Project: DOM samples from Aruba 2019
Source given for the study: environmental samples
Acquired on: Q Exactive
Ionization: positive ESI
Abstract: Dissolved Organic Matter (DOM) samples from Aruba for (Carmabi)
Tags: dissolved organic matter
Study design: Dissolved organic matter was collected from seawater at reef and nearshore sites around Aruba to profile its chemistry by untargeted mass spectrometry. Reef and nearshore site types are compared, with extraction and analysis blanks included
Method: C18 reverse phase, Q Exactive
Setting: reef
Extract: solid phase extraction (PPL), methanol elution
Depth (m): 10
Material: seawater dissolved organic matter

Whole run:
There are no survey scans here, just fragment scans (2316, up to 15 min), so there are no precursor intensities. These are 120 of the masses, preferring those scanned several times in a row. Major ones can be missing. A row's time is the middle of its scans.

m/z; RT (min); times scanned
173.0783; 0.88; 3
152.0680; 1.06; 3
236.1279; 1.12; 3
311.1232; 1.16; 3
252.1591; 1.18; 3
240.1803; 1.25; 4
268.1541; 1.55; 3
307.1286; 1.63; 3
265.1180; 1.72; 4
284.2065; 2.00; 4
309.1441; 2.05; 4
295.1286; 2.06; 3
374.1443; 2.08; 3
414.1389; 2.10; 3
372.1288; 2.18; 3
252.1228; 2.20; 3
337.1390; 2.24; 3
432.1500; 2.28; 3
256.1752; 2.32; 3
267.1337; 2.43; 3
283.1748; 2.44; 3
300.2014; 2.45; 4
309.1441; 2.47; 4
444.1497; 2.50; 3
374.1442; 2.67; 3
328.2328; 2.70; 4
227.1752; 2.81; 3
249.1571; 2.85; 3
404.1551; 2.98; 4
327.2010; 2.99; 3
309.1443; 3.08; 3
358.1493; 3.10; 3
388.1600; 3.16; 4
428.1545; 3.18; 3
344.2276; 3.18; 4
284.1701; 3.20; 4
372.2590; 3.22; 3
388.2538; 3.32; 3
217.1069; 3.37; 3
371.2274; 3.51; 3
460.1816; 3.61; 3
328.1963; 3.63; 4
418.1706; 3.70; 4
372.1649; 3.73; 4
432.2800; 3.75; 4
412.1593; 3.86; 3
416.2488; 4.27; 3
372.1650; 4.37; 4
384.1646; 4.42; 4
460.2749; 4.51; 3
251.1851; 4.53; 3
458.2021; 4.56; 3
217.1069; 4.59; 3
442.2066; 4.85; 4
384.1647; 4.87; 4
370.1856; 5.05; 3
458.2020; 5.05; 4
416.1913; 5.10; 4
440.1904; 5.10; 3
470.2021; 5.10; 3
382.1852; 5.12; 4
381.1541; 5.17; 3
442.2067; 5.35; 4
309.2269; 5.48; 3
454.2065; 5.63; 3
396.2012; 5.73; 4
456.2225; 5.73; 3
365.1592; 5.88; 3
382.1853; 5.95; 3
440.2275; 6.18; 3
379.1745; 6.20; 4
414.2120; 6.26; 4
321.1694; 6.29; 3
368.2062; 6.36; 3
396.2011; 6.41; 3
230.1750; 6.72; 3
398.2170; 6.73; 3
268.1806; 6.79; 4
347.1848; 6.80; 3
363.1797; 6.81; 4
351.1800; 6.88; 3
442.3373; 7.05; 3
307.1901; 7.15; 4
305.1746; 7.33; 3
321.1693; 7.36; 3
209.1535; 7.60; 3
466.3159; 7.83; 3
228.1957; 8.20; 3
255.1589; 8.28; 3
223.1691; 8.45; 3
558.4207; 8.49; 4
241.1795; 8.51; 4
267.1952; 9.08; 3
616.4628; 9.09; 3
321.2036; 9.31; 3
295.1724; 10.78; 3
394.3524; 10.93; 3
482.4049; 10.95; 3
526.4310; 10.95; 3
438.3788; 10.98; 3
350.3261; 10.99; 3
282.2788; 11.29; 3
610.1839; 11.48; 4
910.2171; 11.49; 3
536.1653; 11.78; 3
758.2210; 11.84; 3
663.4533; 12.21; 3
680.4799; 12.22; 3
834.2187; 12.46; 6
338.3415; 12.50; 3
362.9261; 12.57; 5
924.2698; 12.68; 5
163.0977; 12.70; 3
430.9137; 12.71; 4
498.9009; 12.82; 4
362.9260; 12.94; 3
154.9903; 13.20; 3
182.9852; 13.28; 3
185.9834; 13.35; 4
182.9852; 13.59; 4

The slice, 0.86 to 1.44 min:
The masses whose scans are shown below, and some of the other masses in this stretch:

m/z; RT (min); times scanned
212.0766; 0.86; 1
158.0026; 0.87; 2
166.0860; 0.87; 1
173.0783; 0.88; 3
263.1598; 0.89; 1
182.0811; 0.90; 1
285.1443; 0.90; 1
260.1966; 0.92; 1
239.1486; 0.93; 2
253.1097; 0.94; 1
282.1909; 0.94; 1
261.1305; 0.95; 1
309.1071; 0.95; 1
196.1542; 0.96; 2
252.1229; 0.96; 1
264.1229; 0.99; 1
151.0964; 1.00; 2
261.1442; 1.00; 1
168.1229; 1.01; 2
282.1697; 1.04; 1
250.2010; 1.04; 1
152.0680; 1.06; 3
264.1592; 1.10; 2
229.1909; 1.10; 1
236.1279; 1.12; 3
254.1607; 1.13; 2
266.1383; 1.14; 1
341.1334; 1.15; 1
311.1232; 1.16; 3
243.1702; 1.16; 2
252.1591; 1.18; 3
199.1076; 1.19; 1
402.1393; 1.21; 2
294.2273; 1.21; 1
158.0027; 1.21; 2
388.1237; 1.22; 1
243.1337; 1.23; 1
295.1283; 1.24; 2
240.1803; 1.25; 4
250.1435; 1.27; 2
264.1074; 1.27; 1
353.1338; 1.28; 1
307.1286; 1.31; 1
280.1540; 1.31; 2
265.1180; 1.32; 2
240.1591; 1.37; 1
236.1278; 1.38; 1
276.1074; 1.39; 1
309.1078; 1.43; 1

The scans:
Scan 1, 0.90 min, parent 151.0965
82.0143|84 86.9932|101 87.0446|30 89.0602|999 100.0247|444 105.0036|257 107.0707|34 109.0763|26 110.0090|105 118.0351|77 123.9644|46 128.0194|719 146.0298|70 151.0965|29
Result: [M+H]+ of C6H14O4, probably Triethylene glycol, OCCOCCOCCO. Some main peaks are unassigned, so the spectrum may be mixed.

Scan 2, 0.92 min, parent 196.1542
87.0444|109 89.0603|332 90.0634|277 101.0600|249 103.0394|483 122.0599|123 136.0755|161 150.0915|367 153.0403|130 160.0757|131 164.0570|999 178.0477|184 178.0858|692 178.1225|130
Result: Not annotated.

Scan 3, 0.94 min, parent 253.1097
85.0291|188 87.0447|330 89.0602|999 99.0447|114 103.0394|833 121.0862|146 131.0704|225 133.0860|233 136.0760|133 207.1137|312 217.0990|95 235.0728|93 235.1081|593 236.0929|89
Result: Low-mass fragments fit 136.0760 C8H10NO+, 133.0860 C6H13O3+, 131.0704 C6H11O3+, 121.0862 C5H13O3+, 103.0394 C4H7O3+, 89.0602 C4H9O2+.

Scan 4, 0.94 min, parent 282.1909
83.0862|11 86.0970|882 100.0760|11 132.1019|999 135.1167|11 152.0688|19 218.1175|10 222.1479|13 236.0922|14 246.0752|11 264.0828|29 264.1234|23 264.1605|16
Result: Likely formula C12H27NO6 ([M+H]+, ion C12H28NO6+). Confidence 0.84.
Annotated peaks:
132.1019 C6H14NO2+
86.0970 C5H12N+
Chance of each structure for C12H27NO6 [M+H]+:
OCCOCCOCCOCCN(CCO)CCO 0.19
OCCOCCNCCOCCOCCOCCO 0.07
other 0.74

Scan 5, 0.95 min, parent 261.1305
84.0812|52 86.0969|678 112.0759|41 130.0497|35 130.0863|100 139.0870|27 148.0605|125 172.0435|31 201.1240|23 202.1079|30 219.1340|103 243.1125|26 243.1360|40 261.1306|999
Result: Low-mass fragments fit 130.0863 C6H12NO2+, 112.0759 C6H10NO+.

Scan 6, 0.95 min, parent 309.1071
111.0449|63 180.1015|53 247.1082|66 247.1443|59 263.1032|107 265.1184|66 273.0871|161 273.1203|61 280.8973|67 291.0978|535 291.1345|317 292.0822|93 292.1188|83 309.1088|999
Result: Likely formula C14H16N2O6 ([M+H]+, ion C14H17N2O6+). Confidence 0.78.
Annotated peaks:
309.1088 C14H17N2O6+ (precursor)
292.0822 C14H14NO6+ (NH3 lost)
291.0978 C14H15N2O5+ (H2O lost)
273.0871 C14H13N2O4+ (2 H2O lost)
265.1184 C13H17N2O4+ (CO2 lost)
263.1032 C13H15N2O4+ (CH2O2 lost)
247.1082 C13H15N2O3+ (CH2O3 lost)
180.1015 C10H14NO2+
111.0449 C6H7O2+

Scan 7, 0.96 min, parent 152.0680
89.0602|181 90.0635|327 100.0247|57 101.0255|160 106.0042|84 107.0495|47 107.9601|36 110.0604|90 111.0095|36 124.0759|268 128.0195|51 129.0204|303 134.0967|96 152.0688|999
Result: Low-mass fragments fit 110.0604 C6H8NO+, 89.0602 C4H9O2+.

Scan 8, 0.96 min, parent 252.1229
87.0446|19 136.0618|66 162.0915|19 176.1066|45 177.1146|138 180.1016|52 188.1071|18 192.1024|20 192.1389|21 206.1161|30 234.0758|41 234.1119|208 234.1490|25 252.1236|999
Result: Composition C13H18NO4+; not identified further. Confidence 1.00.
Annotated peaks:
252.1236 C13H18NO4+ (precursor)
234.1119 C13H16NO3+ (H2O lost)
192.1024 C11H14NO2+ (C2H4O2 lost)
188.1071 C12H14NO+ (CH2O2 + H2O lost)
180.1016 C10H14NO2+ (C3H4O2 lost)
177.1146 C11H15NO+•
176.1066 C11H14NO+ (C2H4O3 lost)
162.0915 C10H12NO+ (C3H6O3 lost)
87.0446 C4H7O2+

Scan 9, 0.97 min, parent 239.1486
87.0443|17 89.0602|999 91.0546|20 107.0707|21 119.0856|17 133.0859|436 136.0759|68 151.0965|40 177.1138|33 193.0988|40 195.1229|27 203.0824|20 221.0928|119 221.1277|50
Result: [M+H]+ of C10H22O6, probably pentaethylene glycol, OCCOCCOCCOCCOCCO. Confidence 0.82. Class: Organooxygen compounds.
Annotated peaks:
151.0965 C6H15O4+ (C4H8O2 lost)
133.0859 C6H13O3+
89.0602 C4H9O2+
Chance of each structure for C10H22O6 [M+H]+:
pentaethylene glycol, OCCOCCOCCOCCOCCO 0.82
other 0.18

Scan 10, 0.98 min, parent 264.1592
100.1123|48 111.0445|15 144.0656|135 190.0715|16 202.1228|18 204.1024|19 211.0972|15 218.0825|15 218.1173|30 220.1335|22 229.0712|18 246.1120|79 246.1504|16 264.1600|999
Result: Likely formula C15H21NO3 ([M+H]+, ion C15H22NO3+). Confidence 0.79.
Annotated peaks:
264.1600 C15H22NO3+ (precursor)
220.1335 C13H18NO2+ (C2H4O lost)
218.1173 C13H16NO2+ (C2H6O lost)
204.1024 C12H14NO2+ (C3H8O lost)
202.1228 C13H16NO+ (C2H6O2 lost)
144.0656 C6H10NO3+
111.0445 C6H7O2+
100.1123 C6H14N+

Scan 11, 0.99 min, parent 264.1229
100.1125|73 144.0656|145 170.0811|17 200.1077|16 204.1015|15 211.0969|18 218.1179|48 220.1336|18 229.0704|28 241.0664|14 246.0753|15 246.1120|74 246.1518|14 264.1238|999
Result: Composition C14H18NO4+; not identified further. Confidence 0.99.
Annotated peaks:
264.1238 C14H18NO4+ (precursor)
246.1120 C14H16NO3+ (H2O lost)
220.1336 C13H18NO2+ (CO2 lost)
218.1179 C13H16NO2+ (CH2O2 lost)
211.0969 C11H15O4+ (C3H3N lost)
204.1015 C12H14NO2+ (C2H4O2 lost)
200.1077 C13H14NO+ (CH2O2 + H2O lost)
170.0811 C8H12NO3+ (C6H6O lost)
144.0656 C6H10NO3+
100.1125 C6H14N+

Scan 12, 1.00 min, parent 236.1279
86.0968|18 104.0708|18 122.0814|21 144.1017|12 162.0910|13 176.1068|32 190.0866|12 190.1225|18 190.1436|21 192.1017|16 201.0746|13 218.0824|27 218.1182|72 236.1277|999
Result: Likely formula C13H17NO3 ([M+H]+, ion C13H18NO3+). Confidence 0.72.
Annotated peaks:
236.1277 C13H18NO3+ (precursor)
218.1182 C13H16NO2+ (H2O lost)
192.1017 C11H14NO2+ (C2H4O lost)
190.1225 C12H16NO+ (CH2O2 lost)
190.0866 C11H12NO2+ (C2H6O lost)
176.1068 C11H14NO+ (C2H4O2 lost)
162.0910 C10H12NO+ (C3H6O2 lost)
144.1017 C7H14NO2+ (C6H4O lost)
122.0814 C4H12NO3+
104.0708 C4H10NO2+
86.0968 C5H12N+

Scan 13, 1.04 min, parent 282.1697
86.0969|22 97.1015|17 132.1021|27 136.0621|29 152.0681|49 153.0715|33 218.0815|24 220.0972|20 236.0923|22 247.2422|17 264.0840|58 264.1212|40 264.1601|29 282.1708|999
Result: Ion formula probably C15H24NO4+.

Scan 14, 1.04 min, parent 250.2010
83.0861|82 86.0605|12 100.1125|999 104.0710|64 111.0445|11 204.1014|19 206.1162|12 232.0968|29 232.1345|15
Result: Composition C12H28NO4+; not identified further. Confidence 1.00. Class: Organooxygen compounds.
Annotated peaks:
104.0710 C4H10NO2+
100.1125 C6H14N+
83.0861 C6H11+

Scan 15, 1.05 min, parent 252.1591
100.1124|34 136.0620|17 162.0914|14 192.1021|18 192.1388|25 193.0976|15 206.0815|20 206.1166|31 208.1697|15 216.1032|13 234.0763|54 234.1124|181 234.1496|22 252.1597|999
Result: Ion formula probably C14H22NO3+.

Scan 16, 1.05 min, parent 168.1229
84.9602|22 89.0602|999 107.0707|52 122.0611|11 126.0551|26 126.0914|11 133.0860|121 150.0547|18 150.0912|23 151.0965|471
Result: Appears at about the same time as scan 1, and the two masses fit one molecule, C6H14O4, as [M+H]+ there and [M+NH4]+ here. [M+NH4]+ of C6H14O4, probably Triethylene glycol, OCCOCCOCCO. Confidence 0.81. Class: Organooxygen compounds.
Annotated peaks:
151.0965 C6H15O4+ (NH3 lost)
133.0860 C6H13O3+ (H2O + NH3 lost)
107.0707 C4H11O3+ (C2H7NO lost)
89.0602 C4H9O2+
Chance of each structure for C6H14O4 [M+NH4]+:
Triethylene glycol, OCCOCCOCCO 0.81
other 0.19

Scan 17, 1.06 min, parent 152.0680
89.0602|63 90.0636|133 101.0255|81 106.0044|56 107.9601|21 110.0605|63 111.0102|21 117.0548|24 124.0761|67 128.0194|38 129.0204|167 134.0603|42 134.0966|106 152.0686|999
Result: Low-mass fragments fit 110.0605 C6H8NO+, 89.0602 C4H9O2+.

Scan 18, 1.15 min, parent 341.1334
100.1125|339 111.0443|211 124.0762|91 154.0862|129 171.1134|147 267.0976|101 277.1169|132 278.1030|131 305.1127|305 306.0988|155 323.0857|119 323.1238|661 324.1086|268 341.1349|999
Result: Composition C15H21N2O7+; not identified further. Confidence 1.00.
Annotated peaks:
341.1349 C15H21N2O7+ (precursor)
324.1086 C15H18NO7+ (NH3 lost)
323.1238 C15H19N2O6+ (H2O lost)
305.1127 C15H17N2O5+ (2 H2O lost)
278.1030 C14H16NO5+ (CH5NO2 lost)
267.0976 C12H15N2O5+ (C3H6O2 lost)
171.1134 C8H15N2O2+
154.0862 C8H12NO2+
124.0762 C7H10NO+
111.0443 C6H7O2+
100.1125 C6H14N+

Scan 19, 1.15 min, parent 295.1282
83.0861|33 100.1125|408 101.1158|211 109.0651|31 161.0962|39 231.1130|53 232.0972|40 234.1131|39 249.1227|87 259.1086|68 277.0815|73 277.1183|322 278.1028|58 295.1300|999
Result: Composition C14H19N2O5+; not identified further. Confidence 1.00.
Annotated peaks:
295.1300 C14H19N2O5+ (precursor)
278.1028 C14H16NO5+ (NH3 lost)
277.1183 C14H17N2O4+ (H2O lost)
259.1086 C14H15N2O3+ (2 H2O lost)
249.1227 C13H17N2O3+ (CH2O2 lost)
234.1131 C13H16NO3+ (CH3NO2 lost)
232.0972 C13H14NO3+ (CH5NO2 lost)
231.1130 C13H15N2O2+ (CH2O2 + H2O lost)
161.0962 C11H13O+
109.0651 C7H9O+
100.1125 C6H14N+
83.0861 C6H11+

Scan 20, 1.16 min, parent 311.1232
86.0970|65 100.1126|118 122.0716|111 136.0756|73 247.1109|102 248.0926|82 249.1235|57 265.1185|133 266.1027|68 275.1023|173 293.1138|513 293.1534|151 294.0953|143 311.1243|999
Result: Composition C14H19N2O6+; not identified further. Confidence 1.00.
Annotated peaks:
311.1243 C14H19N2O6+ (precursor)
293.1138 C14H17N2O5+ (H2O lost)
275.1023 C14H15N2O4+ (2 H2O lost)
266.1027 C13H16NO5+ (CH3NO lost)
265.1185 C13H17N2O4+ (CH2O2 lost)
249.1235 C13H17N2O3+ (CH2O3 lost)
248.0926 C13H14NO4+ (CH5NO2 lost)
136.0756 C8H10NO+
100.1126 C6H14N+
86.0970 C5H12N+

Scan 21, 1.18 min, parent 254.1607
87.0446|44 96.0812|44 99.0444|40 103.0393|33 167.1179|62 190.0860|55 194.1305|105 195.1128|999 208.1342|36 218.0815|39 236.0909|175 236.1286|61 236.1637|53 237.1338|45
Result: Likely formula C11H19N5O2 ([M+H]+, ion C11H20N5O2+). Confidence 0.94. Class: Carboxylic acids and derivatives.
Annotated peaks:
237.1338 C11H17N4O2+ (NH3 lost)
195.1128 C10H15N2O2+ (CH5N3 lost)
167.1179 C9H15N2O+ (C2H5N3O lost)
96.0812 C6H10N+
87.0446 C4H7O2+
Chance of each structure for C11H19N5O2 [M+H]+:
Verpacamide A, NC(N)=NCCCC1NC(=O)C2CCCN2C1=O 0.40
other 0.60

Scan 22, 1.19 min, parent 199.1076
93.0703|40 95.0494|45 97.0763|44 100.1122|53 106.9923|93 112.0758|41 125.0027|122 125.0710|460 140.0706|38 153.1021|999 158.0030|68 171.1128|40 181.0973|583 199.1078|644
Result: Composition C9H15N2O3+; not identified further. Confidence 1.00.
Annotated peaks:
199.1078 C9H15N2O3+ (precursor)
181.0973 C9H13N2O2+ (H2O lost)
171.1128 C8H15N2O2+ (CO lost)
153.1021 C8H13N2O+ (CH2O2 lost)
125.0710 C6H9N2O+ (C3H6O2 lost)
112.0758 C6H10NO+ (C3H5NO2 lost)
100.1122 C6H14N+ (C3HNO3 lost)
97.0763 C5H9N2+
95.0494 C6H7O+
93.0703 C7H9+

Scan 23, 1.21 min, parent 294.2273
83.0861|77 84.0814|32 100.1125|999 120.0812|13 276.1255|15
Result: Likely formula C14H31NO5 ([M+H]+, ion C14H32NO5+). Confidence 0.99. Class: Organooxygen compounds.
Annotated peaks:
100.1125 C6H14N+
83.0861 C6H11+
Chance of each structure for C14H31NO5 [M+H]+:
NCCCCCCOCCOCCOCCOCCO (in silico) 0.14
other 0.86

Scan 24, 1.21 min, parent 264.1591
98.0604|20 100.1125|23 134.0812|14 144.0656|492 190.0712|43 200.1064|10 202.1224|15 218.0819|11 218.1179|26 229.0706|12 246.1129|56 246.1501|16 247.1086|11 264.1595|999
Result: Composition C15H22NO3+; not identified further. Confidence 0.94.
Annotated peaks:
264.1595 C15H22NO3+ (precursor)
218.1179 C13H16NO2+ (C2H6O lost)
144.0656 C6H10NO3+
100.1125 C6H14N+
98.0604 C5H8NO+

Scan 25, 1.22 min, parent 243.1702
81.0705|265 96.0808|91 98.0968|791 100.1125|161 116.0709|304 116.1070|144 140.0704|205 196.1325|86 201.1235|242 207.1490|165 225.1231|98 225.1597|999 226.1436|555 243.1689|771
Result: Composition C12H23N2O3+; not identified further. Confidence 0.95.
Annotated peaks:
243.1689 C12H23N2O3+ (precursor)
226.1436 C12H20NO3+ (NH3 lost)
225.1597 C12H21N2O2+ (H2O lost)
207.1490 C12H19N2O+ (2 H2O lost)
201.1235 C9H17N2O3+ (C3H6 lost)
196.1325 C11H18NO2+ (CH5NO lost)
140.0704 C7H10NO2+
116.1070 C6H14NO+
116.0709 C5H10NO2+
100.1125 C6H14N+
98.0968 C6H12N+
96.0808 C6H10N+
81.0705 C6H9+

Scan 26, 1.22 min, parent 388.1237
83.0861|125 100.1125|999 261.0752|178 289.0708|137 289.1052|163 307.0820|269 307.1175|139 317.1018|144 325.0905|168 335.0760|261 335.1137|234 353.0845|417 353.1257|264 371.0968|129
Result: Composition C16H22NO10+; not identified further. Confidence 0.99.
Annotated peaks:
371.0968 C16H19O10+ (NH3 lost)
335.0760 C16H15O8+ (2 H2O + NH3 lost)
307.0820 C15H15O7+
289.0708 C15H13O6+
261.0752 C14H13O5+
83.0861 C6H11+

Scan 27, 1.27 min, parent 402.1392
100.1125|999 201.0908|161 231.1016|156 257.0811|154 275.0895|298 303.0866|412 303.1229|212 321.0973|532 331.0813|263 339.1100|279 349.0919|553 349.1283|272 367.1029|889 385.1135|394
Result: Composition C17H24NO10+; not identified further. Confidence 1.00.
Annotated peaks:
385.1135 C17H21O10+ (NH3 lost)
367.1029 C17H19O9+ (H2O + NH3 lost)
349.0919 C17H17O8+ (2 H2O + NH3 lost)
331.0813 C17H15O7+
321.0973 C16H17O7+
303.0866 C16H15O6+
257.0811 C15H13O4+
231.1016 C14H15O3+
201.0908 C13H13O2+

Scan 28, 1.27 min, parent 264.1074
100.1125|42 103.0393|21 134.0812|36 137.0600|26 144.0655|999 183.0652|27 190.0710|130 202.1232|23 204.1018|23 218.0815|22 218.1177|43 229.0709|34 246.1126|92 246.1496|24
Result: Likely formula C10H17NO7 ([M+H]+, ion C10H18NO7+). Confidence 0.75.
Annotated peaks:
190.0710 C7H12NO5+ (C3H6O2 lost)
144.0655 C6H10NO3+
100.1125 C6H14N+
Chance of each structure for C10H17NO7 [M+H]+:
CC(O)C(NC(CCCC(=O)O)C(=O)O)C(=O)O 0.10
2-acetamido-5-(2,3-dihydroxypropoxy)-5-oxopentanoic acid, CC(=O)NC(CCC(=O)OCC(O)CO)C(=O)O 0.08
other 0.82

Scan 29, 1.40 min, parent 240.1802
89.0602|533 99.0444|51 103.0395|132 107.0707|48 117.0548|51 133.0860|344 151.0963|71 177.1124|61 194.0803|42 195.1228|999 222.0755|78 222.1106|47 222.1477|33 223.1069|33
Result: Likely formula C10H22O5 ([M+NH4]+, ion C10H26NO5+). Confidence 0.93. Class: Organooxygen compounds.
Annotated peaks:
195.1228 C8H19O5+ (C2H7N lost)
177.1124 C8H17O4+
151.0963 C6H15O4+ (C4H11NO lost)
117.0548 C5H9O3+
107.0707 C4H11O3+
103.0395 C4H7O3+
99.0444 C5H7O2+
89.0602 C4H9O2+
Chance of each structure for C10H22O5 [M+NH4]+:
3,6,9,12-Tetraoxatetradecan-1-ol, CCOCCOCCOCCOCCO 0.43
other 0.57

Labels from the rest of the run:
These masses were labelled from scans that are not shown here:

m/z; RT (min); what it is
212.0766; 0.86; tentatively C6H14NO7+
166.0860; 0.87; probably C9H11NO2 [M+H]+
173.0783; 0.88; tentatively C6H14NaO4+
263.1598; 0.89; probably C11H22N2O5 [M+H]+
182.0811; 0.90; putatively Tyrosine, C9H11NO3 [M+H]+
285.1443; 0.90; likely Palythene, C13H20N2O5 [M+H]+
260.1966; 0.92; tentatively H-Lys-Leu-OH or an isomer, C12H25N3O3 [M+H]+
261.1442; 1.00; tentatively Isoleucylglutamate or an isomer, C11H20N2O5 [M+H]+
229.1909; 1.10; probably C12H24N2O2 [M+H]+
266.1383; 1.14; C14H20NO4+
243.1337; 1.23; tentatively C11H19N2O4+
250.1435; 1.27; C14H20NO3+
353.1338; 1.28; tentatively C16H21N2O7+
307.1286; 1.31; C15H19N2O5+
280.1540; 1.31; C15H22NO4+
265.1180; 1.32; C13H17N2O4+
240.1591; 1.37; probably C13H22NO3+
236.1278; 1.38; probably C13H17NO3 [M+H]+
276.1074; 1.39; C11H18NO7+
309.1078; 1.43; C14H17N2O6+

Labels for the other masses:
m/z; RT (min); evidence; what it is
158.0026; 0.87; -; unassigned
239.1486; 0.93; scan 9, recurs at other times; likely pentaethylene glycol, C10H22O6 [M+H]+, usually a lab contaminant (perhaps background, or a peak's tail)
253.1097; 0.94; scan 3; unassigned
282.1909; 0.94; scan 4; probably C12H27NO6 [M+H]+
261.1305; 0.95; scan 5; unassigned
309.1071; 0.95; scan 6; probably C14H16N2O6 [M+H]+
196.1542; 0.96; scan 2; unassigned
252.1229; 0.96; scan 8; C13H18NO4+
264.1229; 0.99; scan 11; C14H18NO4+
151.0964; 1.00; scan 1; likely Triethylene glycol, C6H14O4 [M+H]+ (the spectrum may be mixed), usually a lab contaminant
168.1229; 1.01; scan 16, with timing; probably [M+NH4]+ of the molecule that gives 151.0964 (likely Triethylene glycol), usually a lab contaminant
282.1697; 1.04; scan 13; tentatively C15H24NO4+
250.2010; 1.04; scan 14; C12H28NO4+
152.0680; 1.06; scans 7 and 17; unassigned
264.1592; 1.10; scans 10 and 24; probably C15H21NO3 [M+H]+
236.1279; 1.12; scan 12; probably C13H17NO3 [M+H]+
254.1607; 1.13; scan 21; probably C11H19N5O2 [M+H]+
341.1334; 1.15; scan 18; C15H21N2O7+
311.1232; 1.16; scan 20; C14H19N2O6+
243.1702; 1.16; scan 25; C12H23N2O3+
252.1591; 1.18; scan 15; tentatively C14H22NO3+
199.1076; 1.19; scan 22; C9H15N2O3+
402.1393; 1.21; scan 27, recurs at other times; C17H24NO10+ (perhaps background, or a peak's tail)
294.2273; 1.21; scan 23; probably C14H31NO5 [M+H]+
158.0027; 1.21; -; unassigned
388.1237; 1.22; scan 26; C16H22NO10+
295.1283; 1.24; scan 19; C14H19N2O5+
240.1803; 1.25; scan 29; probably C10H22O5 [M+NH4]+
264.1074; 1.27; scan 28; probably C10H17NO7 [M+H]+

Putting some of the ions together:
- At 1.00 min, 2 masses probably come from one molecule, likely Triethylene glycol (C6H14O4), usually a lab contaminant: 151.0964 [M+H]+ and 168.1229 [M+NH4]+.